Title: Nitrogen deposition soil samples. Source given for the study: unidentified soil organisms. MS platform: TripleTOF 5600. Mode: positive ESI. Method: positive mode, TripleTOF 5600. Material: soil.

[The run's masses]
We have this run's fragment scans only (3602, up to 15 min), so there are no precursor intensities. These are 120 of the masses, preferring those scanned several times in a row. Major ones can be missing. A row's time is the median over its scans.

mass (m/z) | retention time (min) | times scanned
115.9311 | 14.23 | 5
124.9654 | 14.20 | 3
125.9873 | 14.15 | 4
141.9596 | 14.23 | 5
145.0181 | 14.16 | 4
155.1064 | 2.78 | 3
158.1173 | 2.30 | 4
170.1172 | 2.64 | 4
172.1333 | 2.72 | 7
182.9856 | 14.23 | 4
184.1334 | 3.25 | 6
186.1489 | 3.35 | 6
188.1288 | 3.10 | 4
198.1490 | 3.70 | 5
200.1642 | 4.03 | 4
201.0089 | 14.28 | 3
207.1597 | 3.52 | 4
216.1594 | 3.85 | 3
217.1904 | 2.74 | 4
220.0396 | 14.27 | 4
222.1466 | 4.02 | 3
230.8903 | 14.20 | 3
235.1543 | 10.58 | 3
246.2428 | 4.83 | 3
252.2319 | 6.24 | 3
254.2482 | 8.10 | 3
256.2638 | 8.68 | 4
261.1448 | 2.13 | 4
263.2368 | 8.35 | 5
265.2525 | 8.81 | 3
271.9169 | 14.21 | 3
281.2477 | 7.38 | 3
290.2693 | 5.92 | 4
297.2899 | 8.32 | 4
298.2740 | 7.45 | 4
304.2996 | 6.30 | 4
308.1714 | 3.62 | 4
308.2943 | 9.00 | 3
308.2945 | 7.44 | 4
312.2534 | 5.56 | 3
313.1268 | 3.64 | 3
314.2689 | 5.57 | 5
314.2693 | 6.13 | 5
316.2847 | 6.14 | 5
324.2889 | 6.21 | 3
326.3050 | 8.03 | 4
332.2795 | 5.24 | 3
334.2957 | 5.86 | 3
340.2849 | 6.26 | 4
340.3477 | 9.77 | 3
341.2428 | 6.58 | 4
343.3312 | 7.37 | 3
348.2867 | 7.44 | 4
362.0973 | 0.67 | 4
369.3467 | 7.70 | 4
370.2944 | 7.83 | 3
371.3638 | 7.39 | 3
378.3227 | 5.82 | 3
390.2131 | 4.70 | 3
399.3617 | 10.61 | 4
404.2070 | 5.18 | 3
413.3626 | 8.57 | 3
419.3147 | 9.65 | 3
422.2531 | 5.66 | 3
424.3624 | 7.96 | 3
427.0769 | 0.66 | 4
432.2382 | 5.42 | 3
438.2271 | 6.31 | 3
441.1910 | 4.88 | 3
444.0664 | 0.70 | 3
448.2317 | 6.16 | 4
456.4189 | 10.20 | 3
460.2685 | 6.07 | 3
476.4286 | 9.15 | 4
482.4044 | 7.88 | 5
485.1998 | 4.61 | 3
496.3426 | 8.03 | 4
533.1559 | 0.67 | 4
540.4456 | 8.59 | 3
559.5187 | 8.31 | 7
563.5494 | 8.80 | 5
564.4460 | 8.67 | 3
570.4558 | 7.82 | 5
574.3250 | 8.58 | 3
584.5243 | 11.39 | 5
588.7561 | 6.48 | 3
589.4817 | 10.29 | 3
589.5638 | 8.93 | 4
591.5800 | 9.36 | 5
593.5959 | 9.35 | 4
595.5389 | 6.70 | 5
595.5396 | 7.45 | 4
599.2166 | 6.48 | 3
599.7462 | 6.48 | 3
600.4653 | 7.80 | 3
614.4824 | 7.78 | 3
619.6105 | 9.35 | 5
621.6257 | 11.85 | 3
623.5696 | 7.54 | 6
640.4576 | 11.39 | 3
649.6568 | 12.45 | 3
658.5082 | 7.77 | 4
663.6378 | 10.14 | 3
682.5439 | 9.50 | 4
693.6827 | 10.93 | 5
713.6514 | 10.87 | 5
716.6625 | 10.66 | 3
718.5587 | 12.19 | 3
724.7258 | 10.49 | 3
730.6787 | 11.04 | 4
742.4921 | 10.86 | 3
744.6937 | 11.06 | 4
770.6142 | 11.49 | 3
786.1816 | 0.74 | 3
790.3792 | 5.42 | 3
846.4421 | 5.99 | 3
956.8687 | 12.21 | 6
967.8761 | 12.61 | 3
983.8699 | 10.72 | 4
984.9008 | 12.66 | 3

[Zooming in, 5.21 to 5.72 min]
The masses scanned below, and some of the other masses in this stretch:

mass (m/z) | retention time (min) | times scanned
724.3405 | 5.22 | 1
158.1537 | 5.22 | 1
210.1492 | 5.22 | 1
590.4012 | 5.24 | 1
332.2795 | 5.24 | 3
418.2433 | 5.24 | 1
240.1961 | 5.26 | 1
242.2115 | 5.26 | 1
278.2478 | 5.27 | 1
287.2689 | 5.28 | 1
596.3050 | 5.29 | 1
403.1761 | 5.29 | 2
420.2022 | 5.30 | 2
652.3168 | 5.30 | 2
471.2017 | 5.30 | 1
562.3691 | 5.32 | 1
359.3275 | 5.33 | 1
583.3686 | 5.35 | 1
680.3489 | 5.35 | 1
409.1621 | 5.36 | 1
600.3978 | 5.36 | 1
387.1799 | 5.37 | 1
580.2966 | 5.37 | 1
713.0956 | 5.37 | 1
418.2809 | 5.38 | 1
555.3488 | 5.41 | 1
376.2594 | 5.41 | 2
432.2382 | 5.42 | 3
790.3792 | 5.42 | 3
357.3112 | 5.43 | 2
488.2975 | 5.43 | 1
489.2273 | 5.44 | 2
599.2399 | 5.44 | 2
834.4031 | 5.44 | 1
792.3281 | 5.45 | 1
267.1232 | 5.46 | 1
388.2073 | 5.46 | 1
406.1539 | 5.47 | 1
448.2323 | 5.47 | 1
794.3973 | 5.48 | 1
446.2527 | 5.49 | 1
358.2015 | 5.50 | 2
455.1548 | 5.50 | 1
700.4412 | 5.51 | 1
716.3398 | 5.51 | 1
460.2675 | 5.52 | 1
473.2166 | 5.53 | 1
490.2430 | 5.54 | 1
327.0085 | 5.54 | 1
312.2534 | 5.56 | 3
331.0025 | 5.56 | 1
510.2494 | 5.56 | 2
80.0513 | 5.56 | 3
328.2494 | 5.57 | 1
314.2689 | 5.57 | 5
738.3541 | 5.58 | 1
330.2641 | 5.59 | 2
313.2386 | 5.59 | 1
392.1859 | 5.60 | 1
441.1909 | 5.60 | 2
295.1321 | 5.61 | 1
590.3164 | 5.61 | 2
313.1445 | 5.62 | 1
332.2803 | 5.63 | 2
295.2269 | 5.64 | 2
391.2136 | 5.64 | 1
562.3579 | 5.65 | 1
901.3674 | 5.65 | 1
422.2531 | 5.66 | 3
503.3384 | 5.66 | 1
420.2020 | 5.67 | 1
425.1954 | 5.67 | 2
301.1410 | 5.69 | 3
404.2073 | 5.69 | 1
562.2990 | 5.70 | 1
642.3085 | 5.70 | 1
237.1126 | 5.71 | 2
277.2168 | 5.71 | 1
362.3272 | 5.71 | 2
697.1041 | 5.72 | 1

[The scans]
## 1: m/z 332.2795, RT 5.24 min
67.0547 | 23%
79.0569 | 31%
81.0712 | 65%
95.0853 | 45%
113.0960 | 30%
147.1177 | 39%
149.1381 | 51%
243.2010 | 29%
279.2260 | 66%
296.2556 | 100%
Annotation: Best ion formula, uncertain: C18H38NO4+. This scan alone may not settle the call.

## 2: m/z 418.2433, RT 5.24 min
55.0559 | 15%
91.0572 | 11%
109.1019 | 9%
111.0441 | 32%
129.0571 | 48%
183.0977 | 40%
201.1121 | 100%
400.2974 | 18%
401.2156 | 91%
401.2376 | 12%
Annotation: The ion is C20H36NO8+.
Peaks: 401.2156 C20H33O8+ | 201.1121 C10H17O4+ | 111.0441 C6H7O2+ | 109.1019 C8H13+

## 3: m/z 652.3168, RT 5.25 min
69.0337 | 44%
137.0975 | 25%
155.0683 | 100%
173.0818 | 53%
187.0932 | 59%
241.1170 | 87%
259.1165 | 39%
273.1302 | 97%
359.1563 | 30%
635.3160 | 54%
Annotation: Best ion formula, uncertain: C29H50NO15+. This scan alone may not settle the call.
Peaks: 359.1563 C13H27O11+ | 273.1302 C20H17O+ | 259.1165 C12H19O6+ | 173.0818 C8H13O4+ | 137.0975 C9H13O+ | 69.0337 C4H5O+

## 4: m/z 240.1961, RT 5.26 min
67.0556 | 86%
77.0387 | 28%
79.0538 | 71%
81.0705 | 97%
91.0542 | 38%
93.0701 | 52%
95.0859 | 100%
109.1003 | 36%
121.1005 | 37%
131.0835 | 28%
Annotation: The ion is C14H26NO2+.
Peaks: 121.1005 C9H13+ | 109.1003 C8H13+ | 95.0859 C7H11+ | 93.0701 C7H9+ | 91.0542 C7H7+ | 81.0705 C6H9+ | 79.0538 C6H7+ | 77.0387 C6H5+ | 67.0556 C5H7+

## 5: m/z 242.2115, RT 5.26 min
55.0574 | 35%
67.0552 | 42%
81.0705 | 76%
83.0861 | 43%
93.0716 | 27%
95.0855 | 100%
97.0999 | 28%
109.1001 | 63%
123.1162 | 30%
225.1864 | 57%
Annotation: The ion is C14H28NO2+.
Peaks: 225.1864 C14H25O2+ | 123.1162 C9H15+ | 109.1001 C8H13+ | 97.0999 C7H13+ | 95.0855 C7H11+ | 83.0861 C6H11+ | 81.0705 C6H9+ | 67.0552 C5H7+

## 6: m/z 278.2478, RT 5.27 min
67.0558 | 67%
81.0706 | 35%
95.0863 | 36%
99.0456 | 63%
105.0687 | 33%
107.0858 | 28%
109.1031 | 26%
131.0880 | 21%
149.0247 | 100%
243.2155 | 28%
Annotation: The ion is C18H32NO+.

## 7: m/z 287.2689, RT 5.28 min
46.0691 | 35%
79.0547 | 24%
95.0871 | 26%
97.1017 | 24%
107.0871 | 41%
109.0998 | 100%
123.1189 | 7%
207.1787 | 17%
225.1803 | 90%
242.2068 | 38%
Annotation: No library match. No formula scored well. By mass alone: 97.1017 C7H13+, 79.0547 C6H7+.

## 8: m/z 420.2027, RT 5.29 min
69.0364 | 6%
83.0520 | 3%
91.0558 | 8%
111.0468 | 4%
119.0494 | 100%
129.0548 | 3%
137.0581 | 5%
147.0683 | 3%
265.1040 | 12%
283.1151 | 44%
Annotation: Likely formula C22H26O7 ([M+NH4]+, ion C22H30NO7+).
Peaks: 283.1151 C14H19O6+ | 119.0494 C8H7O+ | 91.0558 C7H7+

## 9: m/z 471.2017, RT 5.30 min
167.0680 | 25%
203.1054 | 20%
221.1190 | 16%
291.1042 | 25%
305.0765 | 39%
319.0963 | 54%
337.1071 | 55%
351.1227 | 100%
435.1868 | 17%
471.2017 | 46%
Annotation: Best ion formula, uncertain: C26H31O8+.
Peaks: 471.2017 precursor | 351.1227 C21H19O5+ | 337.1071 C20H17O5+ | 291.1042 C19H15O3+ | 221.1190 C13H17O3+ | 203.1054 C13H15O2+
Possible structures for C26H30O8 [M+H]+ (probability): 0.20 COCC1OC(=O)c2coc3c2C1(C)C1=C(C3=O)C2CCC(=O)C2(C)CC1OC(=O)CC(C)C | 0.15 CCCCC(=O)OC1CC2(C)C(=O)CCC2C2=C1C1(C)c3c(coc3C2=O)C(=O)OC1COC | 0.13 Wortmannin C, CCC(C)C(=O)OC1CC2(C)C(=O)CCC2C2=C1C1(C)c3c(coc3C2=O)C(=O)OC1COC | 0.52 not listed

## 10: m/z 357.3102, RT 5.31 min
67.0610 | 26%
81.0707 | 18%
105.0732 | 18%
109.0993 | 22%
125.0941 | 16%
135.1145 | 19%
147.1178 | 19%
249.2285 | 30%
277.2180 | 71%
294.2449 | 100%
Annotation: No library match. No formula scored well. By mass alone: 147.1178 C11H15+, 81.0707 C6H9+.

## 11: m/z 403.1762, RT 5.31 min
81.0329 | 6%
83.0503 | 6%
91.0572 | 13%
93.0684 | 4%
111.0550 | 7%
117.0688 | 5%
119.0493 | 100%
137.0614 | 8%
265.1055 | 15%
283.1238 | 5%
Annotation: Elutes with scan 8, and the two masses fit one molecule, C22H26O7, as [M+NH4]+ there and [M+H]+ here. That would make the ion C22H27O7+.
Peaks: 265.1055 C14H17O5+ | 119.0493 C8H7O+ | 117.0688 C9H9+ | 83.0503 C5H7O+ | 81.0329 C5H5O+
Possible structures for C22H26O7 [M+H]+ (probability): 0.06 Cc1ccc(C2OC3COC(c4ccc(CO)cc4)OC3C(C(O)CO)O2)cc1 (in silico) | 0.04 Cc1ccc(C2OCC3OC(c4ccc(CO)cc4)OC(C(O)CO)C3O2)cc1 (in silico) | 0.04 Cc1ccc(C(=O)OCC(O)C(O)C(O)C2COC(c3ccc(C)cc3)O2)cc1 (in silico) | 0.86 not listed

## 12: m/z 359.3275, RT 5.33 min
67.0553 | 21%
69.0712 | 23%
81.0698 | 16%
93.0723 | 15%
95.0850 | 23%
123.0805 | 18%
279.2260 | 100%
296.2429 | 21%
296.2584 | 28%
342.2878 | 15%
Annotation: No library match. No formula scored well. By mass alone: 69.0712 C5H9+, 67.0553 C5H7+.

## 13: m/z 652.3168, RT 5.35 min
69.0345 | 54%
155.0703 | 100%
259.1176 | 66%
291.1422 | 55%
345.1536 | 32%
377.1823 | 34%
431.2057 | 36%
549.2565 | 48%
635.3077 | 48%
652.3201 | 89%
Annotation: Best ion formula, uncertain: C29H50NO15+. This scan alone may not settle the call.
Peaks: 652.3201 precursor | 549.2565 C25H41O13+ | 377.1823 C17H29O9+ | 345.1536 C16H25O8+ | 291.1422 C13H23O7+ | 259.1176 C12H19O6+ | 155.0703 C8H11O3+ | 69.0345 C4H5O+

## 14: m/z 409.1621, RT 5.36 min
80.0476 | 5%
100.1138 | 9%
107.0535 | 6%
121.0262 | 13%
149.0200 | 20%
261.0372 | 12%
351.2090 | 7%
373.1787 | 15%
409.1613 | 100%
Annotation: Best ion formula, uncertain: C22H26NaO6+. This ion alone may not settle the call.
Peaks: 409.1613 precursor | 149.0200 C6H6NaO3+ | 121.0262 C5H6NaO2+

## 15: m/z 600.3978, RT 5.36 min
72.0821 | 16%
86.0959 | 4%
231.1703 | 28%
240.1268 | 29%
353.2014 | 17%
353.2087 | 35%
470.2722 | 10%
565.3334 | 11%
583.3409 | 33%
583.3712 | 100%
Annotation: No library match. No formula scored well. Precursor loses NH3 to 583.3712. By mass alone: 72.0821 C4H10N+.

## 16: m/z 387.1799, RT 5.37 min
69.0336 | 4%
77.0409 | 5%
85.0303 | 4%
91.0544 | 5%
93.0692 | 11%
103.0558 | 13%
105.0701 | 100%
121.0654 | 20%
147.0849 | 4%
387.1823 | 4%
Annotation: Likely formula C22H26O6 ([M+H]+, ion C22H27O6+).
Peaks: 387.1823 precursor | 121.0654 C8H9O+ | 105.0701 C8H9+ | 103.0558 C8H7+ | 93.0692 C7H9+ | 91.0544 C7H7+ | 69.0336 C4H5O+
Possible structures for C22H26O6 [M+H]+ (probability): 0.51 Cc1ccc(C2OC3COC(c4ccc(C)cc4)OC3C(C(O)CO)O2)cc1 | 0.05 Cc1ccc(C2OCC(C3OC(c4ccc(C)cc4)OC3C(O)CO)O2)cc1 | 0.04 Cc1ccc(C2OCC(C(O)C(O)C3COC(c4ccc(C)cc4)O3)O2)cc1 | 0.40 not listed

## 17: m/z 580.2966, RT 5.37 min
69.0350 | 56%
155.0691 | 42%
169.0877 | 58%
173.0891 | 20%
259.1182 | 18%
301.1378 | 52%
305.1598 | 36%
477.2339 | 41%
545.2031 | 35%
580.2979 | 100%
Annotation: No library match. No formula scored well. By mass alone: 69.0350 C4H5O+.

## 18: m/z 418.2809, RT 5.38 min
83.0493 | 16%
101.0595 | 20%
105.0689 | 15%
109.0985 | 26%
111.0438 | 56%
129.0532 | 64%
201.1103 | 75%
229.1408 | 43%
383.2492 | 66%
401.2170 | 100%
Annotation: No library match. No formula scored well.

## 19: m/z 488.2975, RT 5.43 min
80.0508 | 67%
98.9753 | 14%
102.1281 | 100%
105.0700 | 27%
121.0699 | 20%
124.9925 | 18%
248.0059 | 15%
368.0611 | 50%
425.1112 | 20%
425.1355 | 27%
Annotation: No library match. No formula scored well. By mass alone: 105.0700 C8H9+, 102.1281 C6H16N+, 80.0508 C5H6N+.

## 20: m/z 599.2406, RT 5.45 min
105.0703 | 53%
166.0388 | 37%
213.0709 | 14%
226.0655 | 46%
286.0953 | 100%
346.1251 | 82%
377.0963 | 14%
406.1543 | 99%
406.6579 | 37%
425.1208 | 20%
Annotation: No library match. Ranked ion formulas (unconfirmed): C34H35N2O8+ 0.08. By mass alone: 105.0703 C8H9+.

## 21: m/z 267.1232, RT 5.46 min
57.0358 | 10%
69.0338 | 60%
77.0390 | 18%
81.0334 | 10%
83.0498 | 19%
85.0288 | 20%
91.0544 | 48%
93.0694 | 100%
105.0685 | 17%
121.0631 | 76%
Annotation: The ion is C14H19O5+.
Peaks: 105.0685 C8H9+ | 93.0694 C7H9+ | 91.0544 C7H7+ | 85.0288 C4H5O2+ | 83.0498 C5H7O+ | 81.0334 C5H5O+ | 77.0390 C6H5+ | 69.0338 C4H5O+
Possible structures for C14H20O6 [M+H-H2O]+ (probability): 0.06 Cc1ccc(C2OC(CO)C(O)C(C(O)CO)O2)cc1 | 0.06 Cc1ccc(C2OCC(O)C(C(O)C(O)CO)O2)cc1 | 0.88 not listed

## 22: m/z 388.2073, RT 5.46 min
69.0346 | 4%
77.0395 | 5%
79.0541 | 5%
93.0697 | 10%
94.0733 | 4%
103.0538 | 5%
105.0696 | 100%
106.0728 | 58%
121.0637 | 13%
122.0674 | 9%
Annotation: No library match. Ranked ion formulas (unconfirmed): C17H30N3O7+ 0.08.

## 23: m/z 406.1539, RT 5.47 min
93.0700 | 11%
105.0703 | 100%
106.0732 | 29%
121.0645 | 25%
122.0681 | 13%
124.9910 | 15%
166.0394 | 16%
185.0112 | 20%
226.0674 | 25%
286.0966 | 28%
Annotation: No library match. No formula scored well. By mass alone: 105.0703 C8H9+, 93.0700 C7H9+.

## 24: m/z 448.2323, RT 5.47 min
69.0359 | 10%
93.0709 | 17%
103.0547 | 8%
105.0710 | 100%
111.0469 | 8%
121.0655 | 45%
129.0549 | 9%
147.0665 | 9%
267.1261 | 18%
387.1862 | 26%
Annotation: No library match. No formula scored well. By mass alone: 103.0547 C8H7+, 93.0709 C7H9+.

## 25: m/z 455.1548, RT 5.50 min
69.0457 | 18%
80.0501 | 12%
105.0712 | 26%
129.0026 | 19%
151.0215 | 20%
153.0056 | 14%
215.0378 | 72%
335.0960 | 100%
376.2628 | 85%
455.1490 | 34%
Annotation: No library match. No formula scored well. By mass alone: 80.0501 C5H6N+, 69.0457 C3H5N2+.

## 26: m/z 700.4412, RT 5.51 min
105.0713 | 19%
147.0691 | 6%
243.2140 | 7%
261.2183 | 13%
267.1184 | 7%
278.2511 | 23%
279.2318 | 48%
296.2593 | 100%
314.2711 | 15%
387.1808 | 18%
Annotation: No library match. No formula scored well.

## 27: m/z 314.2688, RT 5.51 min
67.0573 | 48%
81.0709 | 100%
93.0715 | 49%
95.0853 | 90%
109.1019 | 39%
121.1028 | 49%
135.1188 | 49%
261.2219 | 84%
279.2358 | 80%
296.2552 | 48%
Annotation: The ion is C18H36NO3+.
Peaks: 261.2219 C18H29O+ | 121.1028 C9H13+ | 109.1019 C8H13+ | 95.0853 C7H11+ | 93.0715 C7H9+ | 81.0709 C6H9+

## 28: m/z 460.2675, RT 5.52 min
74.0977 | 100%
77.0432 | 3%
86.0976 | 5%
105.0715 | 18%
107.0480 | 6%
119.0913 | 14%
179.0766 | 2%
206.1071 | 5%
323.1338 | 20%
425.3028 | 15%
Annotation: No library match. No formula scored well. By mass alone: 86.0976 C5H12N+, 74.0977 C4H12N+.

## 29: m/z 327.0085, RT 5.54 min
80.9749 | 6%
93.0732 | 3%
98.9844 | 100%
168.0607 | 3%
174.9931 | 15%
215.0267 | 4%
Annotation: Best ion formula, uncertain: C9H19Cl3O4P+.

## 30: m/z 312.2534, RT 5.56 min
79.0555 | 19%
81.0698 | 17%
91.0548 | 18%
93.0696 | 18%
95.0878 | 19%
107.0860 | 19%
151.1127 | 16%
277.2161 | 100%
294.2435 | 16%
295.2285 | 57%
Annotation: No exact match. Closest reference: 5-(1,2,4a,5-tetramethyl-7-oxo-3,4,8,8a-tetrahydro-2H-naphthalen-1-yl)-3-methylpentanoic acid, CC1=CC(=O)CC2C1(C)CCC(C)C2(C)CCC(C)CC(=O)O ([M+NH4]+ 338.2690), shifted by -26.0157 (-C2H2). So [M+NH4]+ of C18H30O3. The scaffold is a hypothesis.
Peaks: 295.2285 C18H31O3+ | 277.2161 C18H29O2+ | 151.1127 C10H15O+ | 107.0860 C8H11+ | 93.0696 C7H9+ | 91.0548 C7H7+ | 81.0698 C6H9+ | 79.0555 C6H7+

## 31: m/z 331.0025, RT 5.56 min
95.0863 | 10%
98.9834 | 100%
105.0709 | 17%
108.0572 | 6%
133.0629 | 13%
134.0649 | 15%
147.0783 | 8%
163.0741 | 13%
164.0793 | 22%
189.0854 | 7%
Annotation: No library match. No formula scored well. By mass alone: 105.0709 C8H9+, 95.0863 C7H11+.

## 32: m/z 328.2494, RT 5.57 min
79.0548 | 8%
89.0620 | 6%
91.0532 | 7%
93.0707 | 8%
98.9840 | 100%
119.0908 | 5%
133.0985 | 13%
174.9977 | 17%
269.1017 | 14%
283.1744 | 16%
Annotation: Best ion formula, uncertain: C18H34NO4+. This scan alone may not settle the call. Some main peaks are unassigned, so the spectrum may be mixed.

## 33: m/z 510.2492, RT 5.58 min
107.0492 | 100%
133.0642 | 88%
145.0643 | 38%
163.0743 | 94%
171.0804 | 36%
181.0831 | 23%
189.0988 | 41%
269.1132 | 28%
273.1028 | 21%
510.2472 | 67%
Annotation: Best ion formula, uncertain: C29H36NO7+.
Peaks: 510.2472 precursor | 171.0804 C12H11O+ | 163.0743 C10H11O2+ | 145.0643 C10H9O+ | 133.0642 C9H9O+ | 107.0492 C7H7O+

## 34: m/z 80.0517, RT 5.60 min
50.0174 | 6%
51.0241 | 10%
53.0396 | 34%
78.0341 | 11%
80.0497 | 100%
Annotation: The ion is C5H6N+.
Peaks: 80.0497 precursor | 53.0396 C4H5+ | 51.0241 C4H3+

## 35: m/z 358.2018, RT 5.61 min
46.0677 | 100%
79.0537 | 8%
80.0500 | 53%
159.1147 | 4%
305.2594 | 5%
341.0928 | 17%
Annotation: Best ion formula, uncertain: C21H28NO4+. Some main peaks are unassigned, so the spectrum may be mixed.

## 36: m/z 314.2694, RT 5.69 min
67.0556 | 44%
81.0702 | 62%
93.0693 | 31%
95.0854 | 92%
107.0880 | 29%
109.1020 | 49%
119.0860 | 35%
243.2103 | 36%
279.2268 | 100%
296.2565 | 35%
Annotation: The ion is C18H36NO3+.
Peaks: 296.2565 C18H34NO2+ | 243.2103 C18H27+ | 119.0860 C9H11+ | 109.1020 C8H13+ | 95.0854 C7H11+ | 93.0693 C7H9+ | 81.0702 C6H9+ | 67.0556 C5H7+

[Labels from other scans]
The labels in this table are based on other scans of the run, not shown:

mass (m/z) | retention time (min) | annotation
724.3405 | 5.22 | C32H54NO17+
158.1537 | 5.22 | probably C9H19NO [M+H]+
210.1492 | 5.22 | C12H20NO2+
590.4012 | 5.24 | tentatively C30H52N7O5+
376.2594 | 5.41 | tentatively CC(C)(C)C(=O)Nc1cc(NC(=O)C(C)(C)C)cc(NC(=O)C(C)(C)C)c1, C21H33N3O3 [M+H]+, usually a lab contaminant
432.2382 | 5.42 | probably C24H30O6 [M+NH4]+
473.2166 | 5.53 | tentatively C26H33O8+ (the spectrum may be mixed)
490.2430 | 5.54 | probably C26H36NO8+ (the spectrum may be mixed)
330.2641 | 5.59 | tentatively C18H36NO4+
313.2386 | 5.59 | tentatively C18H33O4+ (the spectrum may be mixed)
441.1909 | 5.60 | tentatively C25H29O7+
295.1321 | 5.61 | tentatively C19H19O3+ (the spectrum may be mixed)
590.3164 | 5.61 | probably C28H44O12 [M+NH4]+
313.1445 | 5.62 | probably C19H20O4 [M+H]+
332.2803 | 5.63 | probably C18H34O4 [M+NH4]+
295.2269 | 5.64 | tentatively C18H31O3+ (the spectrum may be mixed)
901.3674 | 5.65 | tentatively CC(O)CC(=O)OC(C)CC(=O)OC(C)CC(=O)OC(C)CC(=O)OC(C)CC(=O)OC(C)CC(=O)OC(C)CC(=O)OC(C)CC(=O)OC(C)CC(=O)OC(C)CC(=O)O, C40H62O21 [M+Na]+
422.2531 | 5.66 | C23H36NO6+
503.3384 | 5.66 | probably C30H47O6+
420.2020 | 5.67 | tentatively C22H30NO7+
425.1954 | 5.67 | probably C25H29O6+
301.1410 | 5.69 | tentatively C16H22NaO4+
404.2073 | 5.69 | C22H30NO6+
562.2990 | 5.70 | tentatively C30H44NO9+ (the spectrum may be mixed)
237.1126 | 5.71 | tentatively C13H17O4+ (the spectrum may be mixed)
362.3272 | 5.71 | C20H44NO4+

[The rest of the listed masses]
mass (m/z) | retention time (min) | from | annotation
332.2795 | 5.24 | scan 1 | tentatively C18H38NO4+
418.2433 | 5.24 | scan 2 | C20H36NO8+
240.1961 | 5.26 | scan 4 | C14H26NO2+
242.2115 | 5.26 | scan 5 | C14H28NO2+
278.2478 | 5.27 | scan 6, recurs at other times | probably C18H32NO+ (perhaps background, or a peak's tail)
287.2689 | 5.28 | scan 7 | unknown
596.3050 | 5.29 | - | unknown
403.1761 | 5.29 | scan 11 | probably C22H26O7 [M+H]+
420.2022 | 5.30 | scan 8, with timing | probably [M+NH4]+ of the molecule that gives 403.1761 (C22H26O7)
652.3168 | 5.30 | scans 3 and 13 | tentatively C29H50NO15+
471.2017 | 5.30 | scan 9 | tentatively C26H31O8+
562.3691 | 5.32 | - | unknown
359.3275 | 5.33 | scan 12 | unknown
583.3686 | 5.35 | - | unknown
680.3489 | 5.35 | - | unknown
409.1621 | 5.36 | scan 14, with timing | probably [M+Na]+ of the molecule that gives 387.1799 (C22H26O6)
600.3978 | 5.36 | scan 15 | unknown
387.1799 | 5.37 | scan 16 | probably C22H26O6 [M+H]+
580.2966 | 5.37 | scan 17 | unknown
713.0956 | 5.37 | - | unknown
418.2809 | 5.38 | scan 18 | unknown
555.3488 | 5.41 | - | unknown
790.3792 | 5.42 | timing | probably [2M+NH4]+ of the molecule that gives 387.1799 (C22H26O6)
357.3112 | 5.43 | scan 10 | unknown
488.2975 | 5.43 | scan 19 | unknown
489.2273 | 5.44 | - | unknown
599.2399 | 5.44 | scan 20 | unknown
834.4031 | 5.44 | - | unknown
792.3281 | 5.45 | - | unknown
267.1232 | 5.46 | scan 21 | C14H19O5+
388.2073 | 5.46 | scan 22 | unknown
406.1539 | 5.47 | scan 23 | unknown
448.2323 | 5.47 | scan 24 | unknown
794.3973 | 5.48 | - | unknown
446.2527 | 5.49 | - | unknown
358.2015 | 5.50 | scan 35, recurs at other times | tentatively C21H28NO4+ (the spectrum may be mixed) (perhaps background, or a peak's tail)
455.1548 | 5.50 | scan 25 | unknown
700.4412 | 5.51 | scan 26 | unknown
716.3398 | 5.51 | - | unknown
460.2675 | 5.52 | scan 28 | unknown
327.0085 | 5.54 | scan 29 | tentatively C9H19Cl3O4P+
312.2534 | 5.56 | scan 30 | probably C18H30O3 [M+NH4]+
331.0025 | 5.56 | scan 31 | unknown
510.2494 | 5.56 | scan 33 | tentatively C29H36NO7+
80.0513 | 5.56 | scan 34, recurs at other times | C5H6N+ (perhaps background, or a peak's tail)
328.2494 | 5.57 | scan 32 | tentatively C18H34NO4+ (the spectrum may be mixed)
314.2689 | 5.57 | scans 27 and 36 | C18H36NO3+
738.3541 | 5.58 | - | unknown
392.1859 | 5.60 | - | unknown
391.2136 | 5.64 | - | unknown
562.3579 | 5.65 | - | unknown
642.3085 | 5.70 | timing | probably [2M+NH4]+ of the molecule that gives 313.1445 (C19H20O4)
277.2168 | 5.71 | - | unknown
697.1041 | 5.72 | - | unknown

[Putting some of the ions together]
- At 5.29 min, 2 masses probably come from one molecule, C22H26O7: 403.1761 [M+H]+ and 420.2022 [M+NH4]+.
- At 5.37 min, 3 masses probably come from one molecule, C22H26O6: 387.1799 [M+H]+, 409.1621 [M+Na]+ and 790.3792 [2M+NH4]+.
- At 5.62 min, 2 masses probably come from one molecule, C19H20O4: 313.1445 [M+H]+ and 642.3085 [2M+NH4]+.